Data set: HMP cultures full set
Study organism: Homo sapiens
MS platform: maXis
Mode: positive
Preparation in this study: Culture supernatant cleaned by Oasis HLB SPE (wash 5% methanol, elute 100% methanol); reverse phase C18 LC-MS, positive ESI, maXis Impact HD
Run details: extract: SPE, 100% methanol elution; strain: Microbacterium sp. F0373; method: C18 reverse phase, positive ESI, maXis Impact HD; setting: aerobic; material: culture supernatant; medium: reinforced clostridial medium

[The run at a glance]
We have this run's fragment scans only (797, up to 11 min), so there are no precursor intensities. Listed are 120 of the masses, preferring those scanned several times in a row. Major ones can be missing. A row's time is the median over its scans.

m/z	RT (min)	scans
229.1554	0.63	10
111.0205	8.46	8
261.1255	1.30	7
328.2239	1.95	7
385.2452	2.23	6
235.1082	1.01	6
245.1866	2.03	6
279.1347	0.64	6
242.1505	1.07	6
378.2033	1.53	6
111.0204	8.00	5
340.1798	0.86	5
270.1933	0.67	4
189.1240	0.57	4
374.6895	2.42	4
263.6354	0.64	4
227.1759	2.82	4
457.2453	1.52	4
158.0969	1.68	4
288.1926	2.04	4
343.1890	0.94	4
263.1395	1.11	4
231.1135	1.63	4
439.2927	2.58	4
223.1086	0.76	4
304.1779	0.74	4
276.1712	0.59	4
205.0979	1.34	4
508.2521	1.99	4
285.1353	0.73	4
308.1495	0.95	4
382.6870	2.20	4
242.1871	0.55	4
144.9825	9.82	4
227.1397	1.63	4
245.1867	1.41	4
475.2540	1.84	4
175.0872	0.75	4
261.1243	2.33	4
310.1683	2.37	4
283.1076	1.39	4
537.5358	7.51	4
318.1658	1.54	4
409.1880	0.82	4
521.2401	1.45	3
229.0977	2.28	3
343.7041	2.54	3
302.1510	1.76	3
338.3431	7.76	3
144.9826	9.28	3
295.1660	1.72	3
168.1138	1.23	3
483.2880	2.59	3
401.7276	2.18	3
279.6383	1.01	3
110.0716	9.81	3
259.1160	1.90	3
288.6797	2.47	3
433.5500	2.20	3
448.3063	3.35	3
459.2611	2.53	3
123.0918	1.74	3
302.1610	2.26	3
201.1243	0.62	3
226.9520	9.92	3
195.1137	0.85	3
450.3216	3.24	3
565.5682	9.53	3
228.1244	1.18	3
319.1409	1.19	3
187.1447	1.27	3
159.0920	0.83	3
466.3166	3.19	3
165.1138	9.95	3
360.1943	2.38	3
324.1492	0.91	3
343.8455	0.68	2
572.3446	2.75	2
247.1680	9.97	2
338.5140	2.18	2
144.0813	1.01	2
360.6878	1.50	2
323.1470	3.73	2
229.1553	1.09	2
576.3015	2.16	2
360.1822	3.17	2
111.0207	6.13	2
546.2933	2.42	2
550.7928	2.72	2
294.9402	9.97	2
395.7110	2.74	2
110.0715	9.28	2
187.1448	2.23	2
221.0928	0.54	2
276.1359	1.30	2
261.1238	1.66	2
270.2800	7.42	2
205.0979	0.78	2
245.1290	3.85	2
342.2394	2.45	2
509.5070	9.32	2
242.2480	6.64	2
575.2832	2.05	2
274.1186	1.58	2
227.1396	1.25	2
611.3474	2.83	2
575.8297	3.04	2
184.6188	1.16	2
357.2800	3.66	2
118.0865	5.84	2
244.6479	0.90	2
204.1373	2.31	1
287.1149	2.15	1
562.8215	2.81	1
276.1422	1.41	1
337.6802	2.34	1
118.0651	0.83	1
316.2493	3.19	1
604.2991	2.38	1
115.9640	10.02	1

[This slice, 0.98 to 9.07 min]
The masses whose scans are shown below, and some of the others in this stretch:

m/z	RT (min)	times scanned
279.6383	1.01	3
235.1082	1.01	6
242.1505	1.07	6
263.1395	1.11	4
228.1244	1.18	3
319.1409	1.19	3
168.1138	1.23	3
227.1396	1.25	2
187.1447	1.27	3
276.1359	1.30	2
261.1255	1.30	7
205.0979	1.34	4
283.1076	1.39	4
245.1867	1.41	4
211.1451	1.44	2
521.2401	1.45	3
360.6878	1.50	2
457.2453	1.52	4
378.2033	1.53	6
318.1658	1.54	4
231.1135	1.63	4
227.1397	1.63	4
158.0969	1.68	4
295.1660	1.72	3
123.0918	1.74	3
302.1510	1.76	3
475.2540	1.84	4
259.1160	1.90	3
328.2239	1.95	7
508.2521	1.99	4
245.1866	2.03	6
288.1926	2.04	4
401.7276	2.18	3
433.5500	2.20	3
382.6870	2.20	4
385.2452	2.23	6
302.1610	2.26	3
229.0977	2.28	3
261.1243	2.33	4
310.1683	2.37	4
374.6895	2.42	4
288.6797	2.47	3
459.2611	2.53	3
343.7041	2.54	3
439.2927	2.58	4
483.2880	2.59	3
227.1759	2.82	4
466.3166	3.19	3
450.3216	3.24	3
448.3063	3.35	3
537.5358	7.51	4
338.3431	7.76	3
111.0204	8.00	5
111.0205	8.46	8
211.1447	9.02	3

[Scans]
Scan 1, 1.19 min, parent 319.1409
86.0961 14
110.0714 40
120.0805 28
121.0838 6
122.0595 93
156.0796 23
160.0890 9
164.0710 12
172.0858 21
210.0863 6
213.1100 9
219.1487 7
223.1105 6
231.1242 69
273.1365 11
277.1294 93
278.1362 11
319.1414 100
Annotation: C15H19N4O4+; most likely C15H18N4O4 as [M+H]+. No structure assigned.
Ranked candidates for C15H18N4O4 [M+H]+: CC(=O)c1cccn1CCC(=O)NC(Cc1cnc[nH]1)C(=O)O (in silico): 0.17; none of these: 0.83
Peak formulas, by exact mass: 86.0961 C5H12N+; 110.0714 C5H8N3+; 122.0595 C7H8NO+; 164.0710 C9H10NO2+; 210.0863 C9H12N3O3+; 213.1100 C9H15N3O3+•; 219.1487 C13H19N2O+ (loss of C2N2O3); 231.1242 C12H15N4O+ (loss of C3H4O3); 273.1365 C14H17N4O2+ (loss of CH2O2); 277.1294 C13H17N4O3+ (loss of C2H2O); 278.1362 C13H18N4O3+•; 319.1414 C15H19N4O4+ precursor

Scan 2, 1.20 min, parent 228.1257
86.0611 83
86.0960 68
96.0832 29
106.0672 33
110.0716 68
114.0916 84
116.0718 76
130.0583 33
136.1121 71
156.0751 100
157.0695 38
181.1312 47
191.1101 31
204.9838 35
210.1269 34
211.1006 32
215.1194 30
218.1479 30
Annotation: Precursor loses NH3 to 211.1006, C5H8O4 to 96.0832. Fragments with one fitting formula: 136.1121 C9H14N+, 116.0718 C5H10NO2+, 86.0960 C5H12N+, 86.0611 C4H8NO+.

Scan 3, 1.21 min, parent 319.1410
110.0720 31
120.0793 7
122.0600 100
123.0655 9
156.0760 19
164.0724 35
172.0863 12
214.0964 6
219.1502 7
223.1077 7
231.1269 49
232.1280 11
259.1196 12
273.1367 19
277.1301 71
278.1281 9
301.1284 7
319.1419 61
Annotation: C15H19N4O4+; most likely C15H18N4O4 as [M+H]+. No structure assigned. Class: Carboxylic acids and derivatives.
Ranked candidates for C15H18N4O4 [M+H]+: CC(=O)c1cccn1CCC(=O)NC(Cc1cnc[nH]1)C(=O)O (in silico): 0.17; none of these: 0.83
Peak formulas, by exact mass: 110.0720 C5H8N3+; 122.0600 C7H8NO+; 156.0760 C6H10N3O2+; 172.0863 C10H10N3+; 214.0964 C12H12N3O+; 219.1502 C13H19N2O+ (loss of C2N2O3); 223.1077 C11H15N2O3+ (loss of C4H4N2O); 231.1269 C14H17NO2+•; 259.1196 C13H15N4O2+ (loss of C2H4O2); 273.1367 C14H17N4O2+ (loss of CH2O2); 277.1301 C13H17N4O3+ (loss of C2H2O); 301.1284 C15H17N4O3+ (loss of H2O); 319.1419 C15H19N4O4+ precursor

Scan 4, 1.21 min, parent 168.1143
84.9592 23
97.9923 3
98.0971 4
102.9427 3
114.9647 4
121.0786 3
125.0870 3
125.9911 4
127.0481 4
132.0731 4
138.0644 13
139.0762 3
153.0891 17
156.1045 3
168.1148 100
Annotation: Composition C8H14N3O+; not identified further. This scan alone may not settle the call.

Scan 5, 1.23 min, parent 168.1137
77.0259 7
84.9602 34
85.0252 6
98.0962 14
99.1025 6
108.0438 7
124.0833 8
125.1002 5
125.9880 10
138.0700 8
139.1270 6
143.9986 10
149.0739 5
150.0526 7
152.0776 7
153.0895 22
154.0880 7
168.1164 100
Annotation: Fragments with one fitting formula: 98.0962 C6H12N+.

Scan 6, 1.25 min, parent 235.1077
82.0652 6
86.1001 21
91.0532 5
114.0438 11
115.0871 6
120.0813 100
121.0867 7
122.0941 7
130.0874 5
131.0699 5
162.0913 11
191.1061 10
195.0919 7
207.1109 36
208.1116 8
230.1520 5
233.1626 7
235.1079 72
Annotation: C12H15N2O3+; most likely C12H14N2O3 as [M+H]+. No structure assigned.
Peak formulas, by exact mass: 82.0652 C5H8N+; 91.0532 C7H7+; 115.0871 C5H11N2O+; 130.0874 C6H12NO2+; 131.0699 C6H11O3+; 162.0913 C10H12NO+ (loss of C2H3NO2); 235.1079 C12H15N2O3+ precursor

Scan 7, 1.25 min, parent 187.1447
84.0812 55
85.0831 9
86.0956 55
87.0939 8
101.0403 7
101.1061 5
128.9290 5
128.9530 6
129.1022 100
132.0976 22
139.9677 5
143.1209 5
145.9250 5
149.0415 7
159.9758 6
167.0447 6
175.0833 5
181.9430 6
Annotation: C9H19N2O2+; most likely C9H18N2O2 as [M+H]+. No structure assigned. This scan alone may not settle the call.
Peak formulas, by exact mass: 84.0812 C5H10N+; 86.0956 C5H12N+; 129.1022 C6H13N2O+ (loss of C3H6O)

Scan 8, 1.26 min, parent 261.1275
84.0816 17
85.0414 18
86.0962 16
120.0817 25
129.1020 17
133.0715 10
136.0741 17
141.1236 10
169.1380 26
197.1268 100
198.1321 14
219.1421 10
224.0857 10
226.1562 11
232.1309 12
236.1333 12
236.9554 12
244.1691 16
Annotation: Composition C11H21N2O3S+; not identified further. This scan alone may not settle the call.

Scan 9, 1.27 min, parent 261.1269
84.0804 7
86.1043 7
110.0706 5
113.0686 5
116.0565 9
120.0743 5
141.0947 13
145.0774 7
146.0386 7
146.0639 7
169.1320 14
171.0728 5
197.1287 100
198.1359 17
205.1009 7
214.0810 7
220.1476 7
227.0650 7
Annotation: C11H21N2O3S+; most likely C11H20N2O3S as [M+H]+. No structure assigned. This scan alone may not settle the call.
Peak formulas, by exact mass: 84.0804 C5H10N+; 145.0774 C9H9N2+; 146.0639 C6H12NOS+; 197.1287 C10H17N2O2+ (loss of CH4OS); 205.1009 C8H17N2O2S+ (loss of C3H4O)

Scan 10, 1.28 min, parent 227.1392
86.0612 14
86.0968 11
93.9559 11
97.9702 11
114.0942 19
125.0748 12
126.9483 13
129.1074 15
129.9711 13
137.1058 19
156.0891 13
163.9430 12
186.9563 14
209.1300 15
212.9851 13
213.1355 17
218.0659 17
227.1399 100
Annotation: Ion formula probably C11H19N2O3+.

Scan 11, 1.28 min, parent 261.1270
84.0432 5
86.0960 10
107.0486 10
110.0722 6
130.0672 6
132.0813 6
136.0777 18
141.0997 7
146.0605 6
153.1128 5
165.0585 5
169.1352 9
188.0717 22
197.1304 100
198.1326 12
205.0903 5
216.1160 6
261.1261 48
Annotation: Composition C11H21N2O3S+; not identified further. This scan alone may not settle the call.

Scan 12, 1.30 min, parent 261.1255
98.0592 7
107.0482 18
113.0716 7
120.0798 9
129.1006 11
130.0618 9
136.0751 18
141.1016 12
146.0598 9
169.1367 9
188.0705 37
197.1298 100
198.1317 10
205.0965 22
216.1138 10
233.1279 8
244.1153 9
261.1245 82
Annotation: Ion formula probably C14H17N2O3+. This spectrum alone may not be enough to confirm it.

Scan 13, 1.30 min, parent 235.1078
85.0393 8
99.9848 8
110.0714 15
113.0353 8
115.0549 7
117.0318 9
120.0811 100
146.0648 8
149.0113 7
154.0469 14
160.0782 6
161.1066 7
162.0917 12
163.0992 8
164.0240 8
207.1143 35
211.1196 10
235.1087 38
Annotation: C12H15N2O3+; most likely C12H14N2O3 as [M+H]+. No structure assigned.
Ranked candidates for C12H14N2O3 [M+H]+: CYCLO(-PHE-SER), O=C1NC(Cc2ccccc2)C(=O)NC1CO: 0.18; none of these: 0.82
Peak formulas, by exact mass: 85.0393 C3H5N2O+; 113.0353 C4H5N2O2+; 115.0549 C9H7+; 161.1066 C10H13N2+ (loss of C2H2O3); 162.0917 C10H12NO+ (loss of C2H3NO2); 207.1143 C11H15N2O2+ (loss of CO); 235.1087 C12H15N2O3+ precursor

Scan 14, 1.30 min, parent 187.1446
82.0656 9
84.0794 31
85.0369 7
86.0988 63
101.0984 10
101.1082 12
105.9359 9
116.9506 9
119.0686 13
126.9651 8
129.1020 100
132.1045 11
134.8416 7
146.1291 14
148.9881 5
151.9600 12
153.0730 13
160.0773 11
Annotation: Composition C9H19N2O2+; not identified further. This scan alone may not settle the call.

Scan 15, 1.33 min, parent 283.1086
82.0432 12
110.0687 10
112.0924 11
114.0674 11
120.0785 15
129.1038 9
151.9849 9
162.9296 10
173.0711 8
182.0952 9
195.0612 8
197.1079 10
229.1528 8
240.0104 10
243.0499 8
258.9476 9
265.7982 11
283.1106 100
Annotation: Ion formula probably C11H20N2NaO3S+. This ion alone may not settle the call.

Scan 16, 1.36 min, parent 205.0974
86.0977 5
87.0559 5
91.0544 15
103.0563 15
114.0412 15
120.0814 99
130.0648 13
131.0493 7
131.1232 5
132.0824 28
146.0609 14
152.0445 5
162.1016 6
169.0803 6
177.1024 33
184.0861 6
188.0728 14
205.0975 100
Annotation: Composition C11H13N2O2+; not identified further. This scan alone may not settle the call.
Ranked candidates for C11H12N2O2 [M+H]+: O=C1CNC(=O)C(Cc2ccccc2)N1: 0.23; none of these: 0.77
Peak formulas, by exact mass: 87.0559 C3H7N2O+; 91.0544 C7H7+; 130.0648 C9H8N+ (loss of C2H5NO2); 131.0493 C9H7O+ (loss of C2H6N2O); 146.0609 C9H8NO+ (loss of C2H5NO); 177.1024 C10H13N2O+ (loss of CO); 205.0975 C11H13N2O2+ precursor

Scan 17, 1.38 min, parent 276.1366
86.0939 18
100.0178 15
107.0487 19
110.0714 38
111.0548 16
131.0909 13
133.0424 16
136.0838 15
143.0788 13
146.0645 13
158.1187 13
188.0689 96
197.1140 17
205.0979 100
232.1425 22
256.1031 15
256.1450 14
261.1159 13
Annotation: Fragments with one fitting formula: 158.1187 C8H16NO2+.

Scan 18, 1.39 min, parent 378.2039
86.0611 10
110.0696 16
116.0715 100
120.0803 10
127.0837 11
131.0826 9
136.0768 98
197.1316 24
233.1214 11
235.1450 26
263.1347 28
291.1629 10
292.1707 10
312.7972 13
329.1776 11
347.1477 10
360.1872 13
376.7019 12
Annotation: Tentatively Tyr-Val-Pro, CC(C)C(NC(=O)C(N)Cc1ccc(O)cc1)C(=O)N1CCCC1C(=O)O or a related isomer (C19H27N3O5, [M+H]+). This scan alone may not settle the call.
Peak formulas, by exact mass: 86.0611 C4H8NO+; 116.0715 C5H10NO2+; 131.0826 C5H11N2O2+; 136.0768 C8H10NO+; 197.1316 C15H17+; 233.1214 C17H15N+•; 235.1450 C13H19N2O2+

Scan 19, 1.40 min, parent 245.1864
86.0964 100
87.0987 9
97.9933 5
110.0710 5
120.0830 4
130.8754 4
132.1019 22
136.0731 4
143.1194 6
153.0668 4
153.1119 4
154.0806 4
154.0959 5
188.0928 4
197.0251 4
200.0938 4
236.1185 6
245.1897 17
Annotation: C12H25N2O3+; most likely C12H24N2O3 as [M+H]+. No structure assigned. Class: Carboxylic acids and derivatives. This scan alone may not settle the call.
Ranked candidates for C12H24N2O3 [M+H]+: Leucylleucine, CC(C)CC(N)C(=O)NC(CC(C)C)C(=O)O: 0.09; H-Leu-Ile-OH, CCC(C)C(NC(=O)C(N)CC(C)C)C(=O)O: 0.08; H-Ile-Leu-OH, CCC(C)C(N)C(=O)NC(CC(C)C)C(=O)O: 0.04; none of these: 0.79
Peak formulas, by exact mass: 86.0964 C5H12N+; 132.1019 C6H14NO2+; 143.1194 C7H15N2O+

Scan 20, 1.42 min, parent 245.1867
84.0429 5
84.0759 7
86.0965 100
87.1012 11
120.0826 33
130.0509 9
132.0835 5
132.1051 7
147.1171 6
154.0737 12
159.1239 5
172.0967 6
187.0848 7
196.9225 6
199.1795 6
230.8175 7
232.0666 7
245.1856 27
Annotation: C12H25N2O3+; most likely C12H24N2O3 as [M+H]+. No structure assigned. This scan alone may not settle the call.
Ranked candidates for C12H24N2O3 [M+H]+: Leucylleucine, CC(C)CC(N)C(=O)NC(CC(C)C)C(=O)O: 0.23; H-Leu-Ile-OH, CCC(C)C(NC(=O)C(N)CC(C)C)C(=O)O: 0.11; H-Ile-Leu-OH, CCC(C)C(N)C(=O)NC(CC(C)C)C(=O)O: 0.03; none of these: 0.63
Peak formulas, by exact mass: 86.0965 C5H12N+; 130.0509 C5H8NO3+; 147.1171 C11H15+; 172.0967 C8H14NO3+ (loss of C4H11N); 199.1795 C11H23N2O+ (loss of CH2O2); 245.1856 C12H25N2O3+ precursor

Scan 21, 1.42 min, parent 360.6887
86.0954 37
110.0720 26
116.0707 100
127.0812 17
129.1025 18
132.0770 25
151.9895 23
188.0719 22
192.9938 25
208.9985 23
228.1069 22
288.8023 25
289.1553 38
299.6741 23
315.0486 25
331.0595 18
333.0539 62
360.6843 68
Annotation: Fragments with one fitting formula: 116.0707 C5H10NO2+, 86.0954 C5H12N+.

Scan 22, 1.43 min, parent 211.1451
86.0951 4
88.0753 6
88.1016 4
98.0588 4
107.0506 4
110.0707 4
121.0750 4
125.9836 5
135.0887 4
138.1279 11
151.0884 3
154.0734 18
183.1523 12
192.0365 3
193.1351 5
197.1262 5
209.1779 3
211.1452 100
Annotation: Tentatively Cyclo(proline-leucine), CC(C)CC1NC(=O)C2CCCN2C1=O or a related isomer (C11H18N2O2, [M+H]+).

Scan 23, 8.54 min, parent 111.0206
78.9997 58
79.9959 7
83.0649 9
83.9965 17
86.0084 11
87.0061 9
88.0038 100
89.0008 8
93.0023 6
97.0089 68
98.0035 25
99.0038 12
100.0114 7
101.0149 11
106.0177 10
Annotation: Ion formula probably C2H8O3P+. This scan alone may not settle the call. Some main peaks are unassigned, so the spectrum may be mixed.

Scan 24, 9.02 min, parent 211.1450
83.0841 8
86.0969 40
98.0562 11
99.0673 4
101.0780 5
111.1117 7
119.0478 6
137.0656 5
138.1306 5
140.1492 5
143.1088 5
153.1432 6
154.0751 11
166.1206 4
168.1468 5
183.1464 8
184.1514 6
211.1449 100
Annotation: C11H19N2O2+; most likely C11H18N2O2 as [M+H]+. No structure assigned.

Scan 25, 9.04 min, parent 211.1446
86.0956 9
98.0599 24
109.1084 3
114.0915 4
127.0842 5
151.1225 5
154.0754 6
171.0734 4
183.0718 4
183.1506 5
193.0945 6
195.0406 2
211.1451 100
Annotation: C11H19N2O2+; most likely C11H18N2O2 as [M+H]+. No structure assigned.
Ranked candidates for C11H18N2O2 [M+H]+: Cyclo(proline-leucine), CC(C)CC1NC(=O)C2CCCN2C1=O: 0.23; CCCCC1NC(=O)C2CCCN2C1=O: 0.07; none of these: 0.70
Peak formulas, by exact mass: 86.0956 C5H12N+; 98.0599 C5H8NO+; 114.0915 C6H12NO+ (loss of C5H7NO); 151.1225 C9H15N2+ (loss of C2H4O2); 183.1506 C10H19N2O+ (loss of CO); 211.1451 C11H19N2O2+ precursor

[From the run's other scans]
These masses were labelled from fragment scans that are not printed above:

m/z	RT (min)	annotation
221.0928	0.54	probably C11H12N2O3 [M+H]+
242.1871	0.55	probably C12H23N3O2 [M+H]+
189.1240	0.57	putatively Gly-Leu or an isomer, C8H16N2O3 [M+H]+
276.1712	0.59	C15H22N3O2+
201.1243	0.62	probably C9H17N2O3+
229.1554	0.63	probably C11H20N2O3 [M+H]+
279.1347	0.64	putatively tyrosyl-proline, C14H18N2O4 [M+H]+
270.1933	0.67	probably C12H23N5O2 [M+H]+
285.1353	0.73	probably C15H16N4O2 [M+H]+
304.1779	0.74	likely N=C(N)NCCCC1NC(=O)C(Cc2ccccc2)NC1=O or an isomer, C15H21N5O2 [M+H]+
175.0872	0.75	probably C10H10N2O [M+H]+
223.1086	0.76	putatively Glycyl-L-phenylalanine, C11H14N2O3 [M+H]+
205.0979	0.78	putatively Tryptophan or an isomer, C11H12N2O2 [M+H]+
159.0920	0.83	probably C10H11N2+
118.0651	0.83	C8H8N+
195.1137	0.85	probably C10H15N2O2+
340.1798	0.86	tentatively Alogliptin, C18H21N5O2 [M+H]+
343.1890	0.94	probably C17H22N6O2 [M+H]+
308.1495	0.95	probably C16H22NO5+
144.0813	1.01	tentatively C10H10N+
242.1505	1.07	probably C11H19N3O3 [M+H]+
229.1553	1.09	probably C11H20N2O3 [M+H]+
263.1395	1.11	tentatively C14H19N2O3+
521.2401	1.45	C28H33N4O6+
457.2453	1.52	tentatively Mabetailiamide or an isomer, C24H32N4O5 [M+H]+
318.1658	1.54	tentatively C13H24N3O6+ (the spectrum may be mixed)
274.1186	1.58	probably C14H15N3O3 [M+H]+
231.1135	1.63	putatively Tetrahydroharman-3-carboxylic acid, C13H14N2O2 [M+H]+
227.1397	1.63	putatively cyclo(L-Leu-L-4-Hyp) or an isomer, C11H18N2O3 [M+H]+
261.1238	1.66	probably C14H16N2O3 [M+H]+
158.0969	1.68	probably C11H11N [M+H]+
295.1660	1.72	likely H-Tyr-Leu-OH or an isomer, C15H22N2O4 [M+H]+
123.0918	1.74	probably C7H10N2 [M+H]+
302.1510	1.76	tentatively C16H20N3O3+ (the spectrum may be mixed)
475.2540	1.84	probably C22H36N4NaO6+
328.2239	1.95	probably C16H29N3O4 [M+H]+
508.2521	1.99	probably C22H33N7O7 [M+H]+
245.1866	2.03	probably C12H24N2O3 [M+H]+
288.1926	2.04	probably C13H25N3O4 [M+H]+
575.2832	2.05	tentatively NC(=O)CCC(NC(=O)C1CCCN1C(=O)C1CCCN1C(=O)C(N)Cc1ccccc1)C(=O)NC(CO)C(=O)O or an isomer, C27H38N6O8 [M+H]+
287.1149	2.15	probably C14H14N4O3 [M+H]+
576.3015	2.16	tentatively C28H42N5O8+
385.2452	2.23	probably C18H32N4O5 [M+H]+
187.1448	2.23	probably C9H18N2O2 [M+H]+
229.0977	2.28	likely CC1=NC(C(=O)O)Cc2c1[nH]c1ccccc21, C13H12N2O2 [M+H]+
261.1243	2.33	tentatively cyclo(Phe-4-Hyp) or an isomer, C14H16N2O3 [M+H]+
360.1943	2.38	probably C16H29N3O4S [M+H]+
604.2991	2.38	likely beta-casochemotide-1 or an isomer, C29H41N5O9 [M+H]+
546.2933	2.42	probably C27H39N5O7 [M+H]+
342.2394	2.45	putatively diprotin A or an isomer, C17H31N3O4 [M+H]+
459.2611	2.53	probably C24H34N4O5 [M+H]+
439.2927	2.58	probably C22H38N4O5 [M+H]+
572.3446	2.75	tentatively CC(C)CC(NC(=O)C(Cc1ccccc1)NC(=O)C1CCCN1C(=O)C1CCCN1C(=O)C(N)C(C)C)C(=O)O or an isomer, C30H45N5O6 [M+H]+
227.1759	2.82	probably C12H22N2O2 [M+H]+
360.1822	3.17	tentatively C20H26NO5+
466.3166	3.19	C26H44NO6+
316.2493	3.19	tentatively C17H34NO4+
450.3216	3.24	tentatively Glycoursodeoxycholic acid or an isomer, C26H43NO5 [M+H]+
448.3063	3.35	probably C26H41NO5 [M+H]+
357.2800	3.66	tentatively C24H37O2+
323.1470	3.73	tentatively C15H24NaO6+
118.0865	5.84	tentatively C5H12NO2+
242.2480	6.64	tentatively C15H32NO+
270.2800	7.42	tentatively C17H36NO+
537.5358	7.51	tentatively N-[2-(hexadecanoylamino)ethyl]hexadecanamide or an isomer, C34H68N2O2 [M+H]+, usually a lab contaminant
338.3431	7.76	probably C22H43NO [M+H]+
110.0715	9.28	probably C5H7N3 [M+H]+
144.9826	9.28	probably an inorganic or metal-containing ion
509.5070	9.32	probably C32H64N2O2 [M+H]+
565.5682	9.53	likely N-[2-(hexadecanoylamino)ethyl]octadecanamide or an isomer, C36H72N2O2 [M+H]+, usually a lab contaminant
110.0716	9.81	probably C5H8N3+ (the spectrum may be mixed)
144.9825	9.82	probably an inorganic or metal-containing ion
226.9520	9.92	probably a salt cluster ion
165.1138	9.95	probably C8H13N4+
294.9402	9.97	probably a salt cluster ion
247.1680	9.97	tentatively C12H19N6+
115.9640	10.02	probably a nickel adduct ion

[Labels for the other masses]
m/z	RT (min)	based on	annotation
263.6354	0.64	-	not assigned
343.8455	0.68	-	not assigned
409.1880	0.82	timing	probably [2M+H]+ of the molecule that gives 205.0979 (putatively Tryptophan or an isomer)
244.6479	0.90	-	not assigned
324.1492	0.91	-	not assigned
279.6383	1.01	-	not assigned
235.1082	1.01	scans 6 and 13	probably C12H14N2O3 [M+H]+
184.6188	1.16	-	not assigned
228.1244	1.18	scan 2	not assigned
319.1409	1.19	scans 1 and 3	probably C15H18N4O4 [M+H]+
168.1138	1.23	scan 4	probably C8H14N3O+
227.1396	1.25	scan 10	tentatively C11H19N2O3+
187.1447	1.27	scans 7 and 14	probably C9H18N2O2 [M+H]+
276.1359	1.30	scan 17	not assigned
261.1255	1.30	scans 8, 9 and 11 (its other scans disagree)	probably C11H20N2O3S [M+H]+
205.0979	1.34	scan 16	probably C11H13N2O2+
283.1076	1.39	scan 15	tentatively C11H20N2NaO3S+
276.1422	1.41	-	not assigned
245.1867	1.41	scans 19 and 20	probably C12H24N2O3 [M+H]+
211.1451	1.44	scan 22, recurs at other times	tentatively Cyclo(proline-leucine) or an isomer, C11H18N2O2 [M+H]+ (perhaps background, or a peak's tail)
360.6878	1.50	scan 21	not assigned
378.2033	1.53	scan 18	tentatively Tyr-Val-Pro or an isomer, C19H27N3O5 [M+H]+
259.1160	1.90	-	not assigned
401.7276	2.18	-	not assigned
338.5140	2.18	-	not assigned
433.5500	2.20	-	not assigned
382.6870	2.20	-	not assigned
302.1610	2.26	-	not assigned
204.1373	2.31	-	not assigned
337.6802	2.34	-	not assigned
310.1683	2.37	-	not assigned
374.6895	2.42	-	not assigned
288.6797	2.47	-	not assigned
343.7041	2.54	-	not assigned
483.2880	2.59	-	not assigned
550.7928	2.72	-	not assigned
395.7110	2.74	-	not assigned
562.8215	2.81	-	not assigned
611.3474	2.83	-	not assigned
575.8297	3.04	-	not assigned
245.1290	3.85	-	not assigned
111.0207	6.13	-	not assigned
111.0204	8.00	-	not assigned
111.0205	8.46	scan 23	tentatively C2H8O3P+ (the spectrum may be mixed)
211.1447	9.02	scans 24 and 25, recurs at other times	probably C11H18N2O2 [M+H]+ (perhaps background, or a peak's tail)

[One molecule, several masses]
- At 0.78 min, 2 masses probably come from one molecule, putatively Tryptophan or an isomer (C11H12N2O2): 205.0979 [M+H]+ and 409.1880 [2M+H]+.